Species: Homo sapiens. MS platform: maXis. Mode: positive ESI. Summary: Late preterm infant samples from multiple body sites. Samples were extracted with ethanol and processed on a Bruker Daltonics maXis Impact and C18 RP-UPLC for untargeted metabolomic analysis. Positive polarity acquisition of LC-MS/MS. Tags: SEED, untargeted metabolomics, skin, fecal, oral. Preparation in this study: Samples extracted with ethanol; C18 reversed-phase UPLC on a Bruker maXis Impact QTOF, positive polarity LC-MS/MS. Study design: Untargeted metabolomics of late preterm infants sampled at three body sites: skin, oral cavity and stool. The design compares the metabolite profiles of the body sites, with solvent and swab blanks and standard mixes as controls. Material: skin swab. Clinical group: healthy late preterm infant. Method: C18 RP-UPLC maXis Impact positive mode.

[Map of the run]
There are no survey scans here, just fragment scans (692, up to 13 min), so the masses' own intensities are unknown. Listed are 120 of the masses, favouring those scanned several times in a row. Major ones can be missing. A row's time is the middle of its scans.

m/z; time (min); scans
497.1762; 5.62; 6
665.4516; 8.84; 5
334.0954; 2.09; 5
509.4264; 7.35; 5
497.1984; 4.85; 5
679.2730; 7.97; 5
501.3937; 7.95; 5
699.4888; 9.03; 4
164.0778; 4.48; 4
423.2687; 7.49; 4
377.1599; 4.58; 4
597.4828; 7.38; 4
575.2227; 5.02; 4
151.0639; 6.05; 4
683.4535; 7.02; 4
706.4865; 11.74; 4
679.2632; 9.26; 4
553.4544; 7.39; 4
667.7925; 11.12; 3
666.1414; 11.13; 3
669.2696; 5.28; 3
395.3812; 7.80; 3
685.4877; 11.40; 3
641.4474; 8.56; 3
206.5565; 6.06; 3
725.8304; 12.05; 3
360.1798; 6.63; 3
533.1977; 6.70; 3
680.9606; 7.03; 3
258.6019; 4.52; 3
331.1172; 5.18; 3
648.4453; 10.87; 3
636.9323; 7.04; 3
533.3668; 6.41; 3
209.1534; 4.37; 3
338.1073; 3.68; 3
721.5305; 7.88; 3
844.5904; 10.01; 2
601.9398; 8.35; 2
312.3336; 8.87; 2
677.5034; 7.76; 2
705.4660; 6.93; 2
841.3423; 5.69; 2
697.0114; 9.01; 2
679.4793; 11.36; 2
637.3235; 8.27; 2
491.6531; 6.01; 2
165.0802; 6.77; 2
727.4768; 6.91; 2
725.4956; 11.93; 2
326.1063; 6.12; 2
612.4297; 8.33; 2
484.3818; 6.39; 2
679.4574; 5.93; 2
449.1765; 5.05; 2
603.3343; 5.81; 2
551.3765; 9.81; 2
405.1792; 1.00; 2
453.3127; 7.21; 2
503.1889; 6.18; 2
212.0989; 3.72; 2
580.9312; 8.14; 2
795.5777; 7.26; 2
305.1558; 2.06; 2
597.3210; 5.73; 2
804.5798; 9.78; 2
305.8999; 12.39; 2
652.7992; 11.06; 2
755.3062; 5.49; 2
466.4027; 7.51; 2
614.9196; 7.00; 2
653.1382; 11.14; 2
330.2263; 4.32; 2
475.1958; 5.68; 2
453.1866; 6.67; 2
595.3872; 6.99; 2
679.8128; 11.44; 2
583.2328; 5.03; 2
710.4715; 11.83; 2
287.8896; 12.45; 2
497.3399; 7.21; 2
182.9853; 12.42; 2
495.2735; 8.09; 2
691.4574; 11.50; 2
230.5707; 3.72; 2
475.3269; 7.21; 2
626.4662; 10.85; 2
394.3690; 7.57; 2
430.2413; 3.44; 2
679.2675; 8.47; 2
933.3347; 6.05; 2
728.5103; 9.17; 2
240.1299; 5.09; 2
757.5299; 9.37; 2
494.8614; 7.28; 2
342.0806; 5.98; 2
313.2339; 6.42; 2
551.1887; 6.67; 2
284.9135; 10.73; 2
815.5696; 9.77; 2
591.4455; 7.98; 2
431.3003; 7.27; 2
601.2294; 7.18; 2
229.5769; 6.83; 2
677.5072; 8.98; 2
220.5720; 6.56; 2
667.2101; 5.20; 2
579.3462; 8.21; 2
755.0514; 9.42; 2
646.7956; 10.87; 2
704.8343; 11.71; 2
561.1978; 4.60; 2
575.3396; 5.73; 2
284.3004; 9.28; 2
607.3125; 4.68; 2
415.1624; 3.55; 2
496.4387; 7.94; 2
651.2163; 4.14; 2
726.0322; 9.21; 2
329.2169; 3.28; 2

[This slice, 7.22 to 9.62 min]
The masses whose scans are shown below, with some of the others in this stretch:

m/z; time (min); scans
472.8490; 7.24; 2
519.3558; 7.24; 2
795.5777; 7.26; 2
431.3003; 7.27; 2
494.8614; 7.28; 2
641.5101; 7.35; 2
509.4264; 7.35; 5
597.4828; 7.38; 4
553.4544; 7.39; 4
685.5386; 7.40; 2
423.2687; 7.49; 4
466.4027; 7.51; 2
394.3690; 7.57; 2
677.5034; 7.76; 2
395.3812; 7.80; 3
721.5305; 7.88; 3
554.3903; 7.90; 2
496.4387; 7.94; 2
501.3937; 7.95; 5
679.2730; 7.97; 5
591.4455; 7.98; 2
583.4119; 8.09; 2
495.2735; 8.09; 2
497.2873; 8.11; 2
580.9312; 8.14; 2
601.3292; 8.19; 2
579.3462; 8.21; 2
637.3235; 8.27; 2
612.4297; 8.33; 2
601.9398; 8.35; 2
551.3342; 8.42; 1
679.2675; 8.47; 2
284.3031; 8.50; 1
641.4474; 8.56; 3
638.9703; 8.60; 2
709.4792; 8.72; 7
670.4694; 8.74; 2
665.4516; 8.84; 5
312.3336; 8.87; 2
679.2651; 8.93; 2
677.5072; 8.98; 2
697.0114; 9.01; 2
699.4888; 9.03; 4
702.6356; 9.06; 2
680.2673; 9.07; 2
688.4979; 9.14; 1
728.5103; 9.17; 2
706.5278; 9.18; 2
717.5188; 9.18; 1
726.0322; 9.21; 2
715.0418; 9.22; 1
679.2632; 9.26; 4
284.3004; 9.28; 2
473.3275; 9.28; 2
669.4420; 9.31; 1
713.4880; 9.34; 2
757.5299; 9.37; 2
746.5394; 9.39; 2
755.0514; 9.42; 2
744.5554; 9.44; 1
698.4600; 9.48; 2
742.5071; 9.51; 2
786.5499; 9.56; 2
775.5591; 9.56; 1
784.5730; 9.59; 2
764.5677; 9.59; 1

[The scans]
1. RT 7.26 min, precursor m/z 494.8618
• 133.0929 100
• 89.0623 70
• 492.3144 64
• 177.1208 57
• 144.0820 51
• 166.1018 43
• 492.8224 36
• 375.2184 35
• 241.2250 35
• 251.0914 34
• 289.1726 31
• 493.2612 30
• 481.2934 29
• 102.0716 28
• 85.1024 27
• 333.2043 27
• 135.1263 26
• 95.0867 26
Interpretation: Small ions: 95.0867 C7H11+, 85.1024 C6H13+.

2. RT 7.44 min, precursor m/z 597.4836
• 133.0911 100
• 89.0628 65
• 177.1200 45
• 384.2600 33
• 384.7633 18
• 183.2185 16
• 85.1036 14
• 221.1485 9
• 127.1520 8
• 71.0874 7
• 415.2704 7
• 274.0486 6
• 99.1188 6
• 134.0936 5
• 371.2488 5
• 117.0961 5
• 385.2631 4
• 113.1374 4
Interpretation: Small ions: 99.1188 C7H15+, 71.0874 C5H11+.

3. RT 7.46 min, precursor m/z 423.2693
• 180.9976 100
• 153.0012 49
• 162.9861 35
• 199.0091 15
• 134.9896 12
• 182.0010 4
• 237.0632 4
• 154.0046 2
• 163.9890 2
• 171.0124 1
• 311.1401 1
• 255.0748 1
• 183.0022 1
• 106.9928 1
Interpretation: Tentative formulas, best first: C23H39N2O3S+, score 0.15.

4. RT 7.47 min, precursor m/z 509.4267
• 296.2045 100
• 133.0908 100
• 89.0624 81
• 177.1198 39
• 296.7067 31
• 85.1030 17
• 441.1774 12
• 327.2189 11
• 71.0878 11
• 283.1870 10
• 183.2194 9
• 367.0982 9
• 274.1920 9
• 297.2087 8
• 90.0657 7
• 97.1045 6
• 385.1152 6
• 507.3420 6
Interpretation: Small ions: 85.1030 C6H13+.

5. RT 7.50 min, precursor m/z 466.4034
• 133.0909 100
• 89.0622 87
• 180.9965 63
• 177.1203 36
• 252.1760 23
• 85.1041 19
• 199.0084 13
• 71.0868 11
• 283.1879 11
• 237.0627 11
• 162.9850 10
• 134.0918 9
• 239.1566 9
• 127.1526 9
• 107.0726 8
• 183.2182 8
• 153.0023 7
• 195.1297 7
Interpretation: Small ions: 71.0868 C5H11+.

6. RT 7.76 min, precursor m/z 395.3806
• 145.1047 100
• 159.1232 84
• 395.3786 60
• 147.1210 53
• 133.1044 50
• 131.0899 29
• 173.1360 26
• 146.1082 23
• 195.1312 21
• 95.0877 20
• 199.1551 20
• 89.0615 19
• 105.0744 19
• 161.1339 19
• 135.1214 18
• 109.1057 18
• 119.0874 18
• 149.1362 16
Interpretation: Small ions: 89.0615 C4H9O2+. Commonly read as 89.0615 (polyethylene glycol unit), though other structures fit.

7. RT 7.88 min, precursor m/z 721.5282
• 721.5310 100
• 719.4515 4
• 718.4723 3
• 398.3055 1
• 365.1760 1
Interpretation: Best ion formula, uncertain: C40H74NaO9+. Another ion of the same compound would help confirm this.

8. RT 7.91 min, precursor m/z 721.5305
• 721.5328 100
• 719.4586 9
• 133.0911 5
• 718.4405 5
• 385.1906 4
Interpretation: Best ion formula, uncertain: C40H74NaO9+. Another ion of the same compound would help confirm this.

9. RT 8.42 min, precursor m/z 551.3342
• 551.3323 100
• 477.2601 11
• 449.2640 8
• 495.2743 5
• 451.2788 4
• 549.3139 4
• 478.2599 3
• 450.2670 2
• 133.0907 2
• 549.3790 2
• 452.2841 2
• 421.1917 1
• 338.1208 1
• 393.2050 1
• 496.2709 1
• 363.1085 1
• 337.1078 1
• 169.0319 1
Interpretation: Best ion formula, uncertain: C33H44FN2O4+. A better scan would help confirm this. Confidence 0.69.
Annotated peaks: 338.1208 C20H17FNO3+; 393.2050 C25H29O4+ (C8H15FN2 lost); 421.1917 C25H26FN2O3+ (C8H18O lost); 477.2601 C29H34FN2O3+ (C4H10O lost); 551.3323 C33H44FN2O4+ (precursor)
Structure candidates for C33H43FN2O4 [M+H]+, most likely first: Cc1nc2c(cc(C3CCC(C)(C)CC3)n2C)c(-c2cc(F)c3c(c2C)CCCO3)c1C(OC(C)(C)C)C(=O)O 0.27; something else 0.73

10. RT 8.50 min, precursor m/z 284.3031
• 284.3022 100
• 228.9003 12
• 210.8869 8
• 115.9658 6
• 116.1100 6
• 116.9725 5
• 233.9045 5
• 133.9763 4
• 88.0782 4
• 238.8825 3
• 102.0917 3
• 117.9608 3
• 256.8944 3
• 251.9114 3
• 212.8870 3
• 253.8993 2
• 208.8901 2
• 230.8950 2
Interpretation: Reads as inorganic or metal-containing ion. Confidence 0.80.

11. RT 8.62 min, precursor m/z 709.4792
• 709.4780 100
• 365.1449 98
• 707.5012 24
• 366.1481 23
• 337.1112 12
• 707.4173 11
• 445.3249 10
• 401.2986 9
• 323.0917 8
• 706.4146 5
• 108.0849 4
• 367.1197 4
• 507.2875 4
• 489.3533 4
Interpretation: Tentative formulas, best first: C40H70O8P+, score 0.17.

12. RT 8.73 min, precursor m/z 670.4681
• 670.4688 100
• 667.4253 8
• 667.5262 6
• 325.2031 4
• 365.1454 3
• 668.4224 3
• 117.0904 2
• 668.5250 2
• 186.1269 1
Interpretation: Best ion formula, uncertain: C38H65NNaO7+. Another ion of the same compound would help confirm this.

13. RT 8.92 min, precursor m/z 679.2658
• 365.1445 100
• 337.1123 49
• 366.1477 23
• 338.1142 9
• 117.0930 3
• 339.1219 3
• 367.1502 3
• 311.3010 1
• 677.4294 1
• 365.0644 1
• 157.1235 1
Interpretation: Tentative formulas, best first: C33H43O15+, score 0.17.

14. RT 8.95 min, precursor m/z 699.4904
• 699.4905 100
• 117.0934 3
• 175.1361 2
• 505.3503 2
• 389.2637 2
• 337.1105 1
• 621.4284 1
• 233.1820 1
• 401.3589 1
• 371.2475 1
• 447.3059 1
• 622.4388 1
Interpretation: Best ion formula, uncertain: C39H72O8P+. Another ion of the same compound would help confirm this.

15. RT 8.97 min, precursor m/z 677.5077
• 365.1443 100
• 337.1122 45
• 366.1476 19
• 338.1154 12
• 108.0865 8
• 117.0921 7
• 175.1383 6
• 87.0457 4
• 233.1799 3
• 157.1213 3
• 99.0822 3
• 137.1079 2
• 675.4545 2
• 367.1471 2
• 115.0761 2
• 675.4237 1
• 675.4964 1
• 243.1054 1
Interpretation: Tentatively CC(C)CCCCCCCCCCCC(=O)OC(CCCCCCCCCCCC(C)C)CC(=O)NCC(=O)NC(CO)C(=O)O or a related isomer (C37H70N2O7, [M+Na]+). A better scan would help confirm this. Confidence 0.50.
Annotated peaks: 87.0457 C4H7O2+; 117.0921 C6H13O2+

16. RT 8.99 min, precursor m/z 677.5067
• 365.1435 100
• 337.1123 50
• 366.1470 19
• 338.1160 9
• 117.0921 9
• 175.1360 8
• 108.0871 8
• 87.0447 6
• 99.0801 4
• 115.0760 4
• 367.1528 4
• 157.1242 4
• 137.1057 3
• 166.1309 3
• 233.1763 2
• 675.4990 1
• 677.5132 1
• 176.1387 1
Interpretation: Tentatively CC(C)CCCCCCCCCCCC(=O)OC(CCCCCCCCCCCC(C)C)CC(=O)NCC(=O)NC(CO)C(=O)O or a related isomer (C37H70N2O7, [M+Na]+). A better scan would help confirm this. Confidence 0.52.
Annotated peaks: 87.0447 C4H7O2+; 99.0801 C6H11O+; 115.0760 C6H11O2+; 117.0921 C6H13O2+; 677.5132 C37H70N2NaO7+ (precursor)

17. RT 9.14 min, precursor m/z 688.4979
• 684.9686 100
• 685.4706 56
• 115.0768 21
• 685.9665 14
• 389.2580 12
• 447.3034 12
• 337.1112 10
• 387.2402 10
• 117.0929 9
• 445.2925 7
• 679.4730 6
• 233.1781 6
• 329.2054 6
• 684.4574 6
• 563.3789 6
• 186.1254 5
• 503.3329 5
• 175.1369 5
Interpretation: Best ion formula, uncertain: C37H70NO10+. Another ion of the same compound would help confirm this.

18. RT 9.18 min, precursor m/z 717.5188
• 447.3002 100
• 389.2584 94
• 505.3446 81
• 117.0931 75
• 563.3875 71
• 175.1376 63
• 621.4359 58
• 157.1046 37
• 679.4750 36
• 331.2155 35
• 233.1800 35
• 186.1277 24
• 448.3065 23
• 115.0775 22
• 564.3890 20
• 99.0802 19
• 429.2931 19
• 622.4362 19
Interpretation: Small ions: 117.0931 C6H13O2+. Tentative formulas, best first: C38H74N2O8P+, score 0.09.

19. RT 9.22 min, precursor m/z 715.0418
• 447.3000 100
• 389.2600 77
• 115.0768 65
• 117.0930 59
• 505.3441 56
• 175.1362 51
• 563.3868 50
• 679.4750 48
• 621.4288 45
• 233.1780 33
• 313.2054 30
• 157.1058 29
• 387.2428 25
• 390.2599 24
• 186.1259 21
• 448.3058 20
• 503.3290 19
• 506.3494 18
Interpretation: Small ions: 117.0930 C6H13O2+.

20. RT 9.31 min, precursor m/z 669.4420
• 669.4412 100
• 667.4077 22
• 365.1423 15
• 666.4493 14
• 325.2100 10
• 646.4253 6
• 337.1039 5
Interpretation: Best ion formula, uncertain: C35H67NaO8P+. Another ion of the same compound would help confirm this.

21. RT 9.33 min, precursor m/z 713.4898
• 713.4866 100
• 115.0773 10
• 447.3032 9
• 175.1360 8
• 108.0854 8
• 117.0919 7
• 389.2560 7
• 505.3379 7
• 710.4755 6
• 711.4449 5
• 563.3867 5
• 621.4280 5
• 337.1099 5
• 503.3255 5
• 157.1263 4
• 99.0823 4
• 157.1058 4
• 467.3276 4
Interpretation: Small ions: 115.0773 C6H11O2+, 99.0823 C6H11O+.

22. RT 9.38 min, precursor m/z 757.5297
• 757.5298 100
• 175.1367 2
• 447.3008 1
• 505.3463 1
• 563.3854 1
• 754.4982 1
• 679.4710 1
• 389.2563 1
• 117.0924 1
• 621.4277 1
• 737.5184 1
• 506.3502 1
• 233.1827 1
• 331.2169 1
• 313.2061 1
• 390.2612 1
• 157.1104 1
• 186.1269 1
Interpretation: Best ion formula, uncertain: C42H75N2NaO6P+. Another ion of the same compound would help confirm this. Confidence 0.86.
Annotated peaks: 117.0924 C6H13O2+; 757.5298 C42H75N2NaO6P+ (precursor)

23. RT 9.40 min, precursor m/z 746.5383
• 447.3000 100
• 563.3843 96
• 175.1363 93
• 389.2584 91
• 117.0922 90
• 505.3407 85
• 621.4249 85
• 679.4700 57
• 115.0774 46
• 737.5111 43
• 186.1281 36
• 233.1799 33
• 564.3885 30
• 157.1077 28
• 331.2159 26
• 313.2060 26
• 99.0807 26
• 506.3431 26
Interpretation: Small ions: 115.0774 C6H11O2+.

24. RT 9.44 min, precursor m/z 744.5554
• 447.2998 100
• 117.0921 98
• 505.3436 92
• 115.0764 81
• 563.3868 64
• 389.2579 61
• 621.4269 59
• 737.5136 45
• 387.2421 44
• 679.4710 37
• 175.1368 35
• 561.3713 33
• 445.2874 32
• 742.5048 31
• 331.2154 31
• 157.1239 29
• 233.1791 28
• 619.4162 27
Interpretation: Best ion formula, uncertain: C41H79NO8P+. A better scan would help confirm this.

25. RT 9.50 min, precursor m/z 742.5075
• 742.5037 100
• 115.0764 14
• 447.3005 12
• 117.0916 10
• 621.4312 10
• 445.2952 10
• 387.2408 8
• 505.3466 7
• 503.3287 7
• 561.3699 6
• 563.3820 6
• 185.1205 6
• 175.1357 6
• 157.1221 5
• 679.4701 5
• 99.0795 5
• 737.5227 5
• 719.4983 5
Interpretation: Tentative formulas, best first: C47H68NO6+, score 0.08; C40H73NO9P+, score 0.08.

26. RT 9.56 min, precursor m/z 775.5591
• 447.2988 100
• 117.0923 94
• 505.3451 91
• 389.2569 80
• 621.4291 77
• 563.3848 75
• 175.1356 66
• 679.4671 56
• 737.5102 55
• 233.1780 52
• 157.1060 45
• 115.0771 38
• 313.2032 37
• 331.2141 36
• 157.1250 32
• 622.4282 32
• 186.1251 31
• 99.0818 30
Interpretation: Unknown.

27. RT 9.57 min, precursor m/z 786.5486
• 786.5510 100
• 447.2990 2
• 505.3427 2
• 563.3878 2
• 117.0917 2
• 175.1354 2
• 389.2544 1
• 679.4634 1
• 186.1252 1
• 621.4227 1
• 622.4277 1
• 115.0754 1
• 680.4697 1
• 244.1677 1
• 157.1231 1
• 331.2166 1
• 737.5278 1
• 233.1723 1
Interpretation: Tentatively the lipid PC O-36:6 (C44H78NO7P, [M+Na]+). Another ion of the same compound would help confirm this. Confidence 0.64.
Annotated peaks: 115.0754 C6H11O2+; 117.0917 C6H13O2+; 157.1231 C9H17O2+; 186.1252 C11H17NNa+; 786.5510 C44H78NNaO7P+ (precursor)

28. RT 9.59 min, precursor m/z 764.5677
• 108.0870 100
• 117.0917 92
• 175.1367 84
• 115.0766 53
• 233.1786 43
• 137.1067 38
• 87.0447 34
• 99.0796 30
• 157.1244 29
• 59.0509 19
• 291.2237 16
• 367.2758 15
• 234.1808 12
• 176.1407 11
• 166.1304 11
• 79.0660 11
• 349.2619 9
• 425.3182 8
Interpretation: Appears at about the same time as scan 27, and the two masses fit one molecule, C44H78NO7P, as [M+Na]+ there and [M+H]+ here. So this ion is probably C44H79NO7P+.
Annotated peaks: 59.0509 C3H7O+; 87.0447 C4H7O2+; 99.0796 C6H11O+; 115.0766 C6H11O2+; 117.0917 C6H13O2+; 157.1244 C9H17O2+; 425.3182 C25H46O3P+

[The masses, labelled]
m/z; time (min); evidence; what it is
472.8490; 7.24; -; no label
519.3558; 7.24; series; probably an ethoxylated polymer, in a series with steps of C2H4O
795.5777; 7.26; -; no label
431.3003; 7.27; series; probably an ethoxylated polymer, in a series with steps of C2H4O
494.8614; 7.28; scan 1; no label
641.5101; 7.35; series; probably an ethoxylated polymer, in a series with steps of C2H4O
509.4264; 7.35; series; probably an ethoxylated polymer, in a series with steps of C2H4O
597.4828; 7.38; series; probably an ethoxylated polymer, in a series with steps of C2H4O
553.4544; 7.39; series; probably an ethoxylated polymer, in a series with steps of C2H4O
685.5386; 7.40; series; probably an ethoxylated polymer, in a series with steps of C2H4O
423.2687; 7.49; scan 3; no label
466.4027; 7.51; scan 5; no label
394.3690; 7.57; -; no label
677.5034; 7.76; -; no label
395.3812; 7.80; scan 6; no label
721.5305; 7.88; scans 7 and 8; tentatively C40H74NaO9+
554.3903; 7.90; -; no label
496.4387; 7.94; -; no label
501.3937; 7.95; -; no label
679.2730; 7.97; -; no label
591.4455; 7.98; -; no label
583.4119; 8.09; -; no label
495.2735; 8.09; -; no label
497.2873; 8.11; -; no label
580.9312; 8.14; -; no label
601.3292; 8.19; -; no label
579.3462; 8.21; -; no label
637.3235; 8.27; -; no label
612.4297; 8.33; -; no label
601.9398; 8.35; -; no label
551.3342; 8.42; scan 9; tentatively C33H44FN2O4+
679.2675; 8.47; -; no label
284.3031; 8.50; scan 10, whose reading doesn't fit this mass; no label
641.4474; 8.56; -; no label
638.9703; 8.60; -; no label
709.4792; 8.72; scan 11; no label
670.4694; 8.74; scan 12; tentatively C38H65NNaO7+
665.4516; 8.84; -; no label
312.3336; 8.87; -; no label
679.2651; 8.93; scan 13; no label
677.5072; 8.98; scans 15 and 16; tentatively CC(C)CCCCCCCCCCCC(=O)OC(CCCCCCCCCCCC(C)C)CC(=O)NCC(=O)NC(CO)C(=O)O or an isomer, C37H70N2O7 [M+Na]+
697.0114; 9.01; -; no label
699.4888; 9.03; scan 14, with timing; tentatively C39H72O8P+, though it may just be [M+2Na-H]+ of the molecule that gives 677.5072 (C37H70N2O7)
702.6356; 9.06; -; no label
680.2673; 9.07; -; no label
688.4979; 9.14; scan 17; tentatively C37H70NO10+
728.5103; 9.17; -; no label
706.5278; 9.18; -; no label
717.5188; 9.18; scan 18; no label
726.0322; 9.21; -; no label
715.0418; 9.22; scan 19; no label
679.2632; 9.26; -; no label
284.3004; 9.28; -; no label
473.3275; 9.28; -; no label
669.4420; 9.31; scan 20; tentatively C35H67NaO8P+
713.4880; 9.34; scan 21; no label
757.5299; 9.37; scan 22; tentatively C42H75N2NaO6P+
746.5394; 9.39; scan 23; no label
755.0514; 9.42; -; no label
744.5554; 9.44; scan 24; tentatively C41H79NO8P+
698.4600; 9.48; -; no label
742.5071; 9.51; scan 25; no label
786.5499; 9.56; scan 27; tentatively PC O-36:6, C44H78NO7P [M+Na]+
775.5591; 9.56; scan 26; no label
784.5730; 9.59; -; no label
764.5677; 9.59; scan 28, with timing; probably [M+H]+ of the molecule that gives 786.5499 (tentatively PC O-36:6)

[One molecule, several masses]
- At 9.56 min, 2 masses probably come from one molecule, tentatively PC O-36:6 (C44H78NO7P): 786.5499 [M+Na]+ and 764.5677 [M+H]+.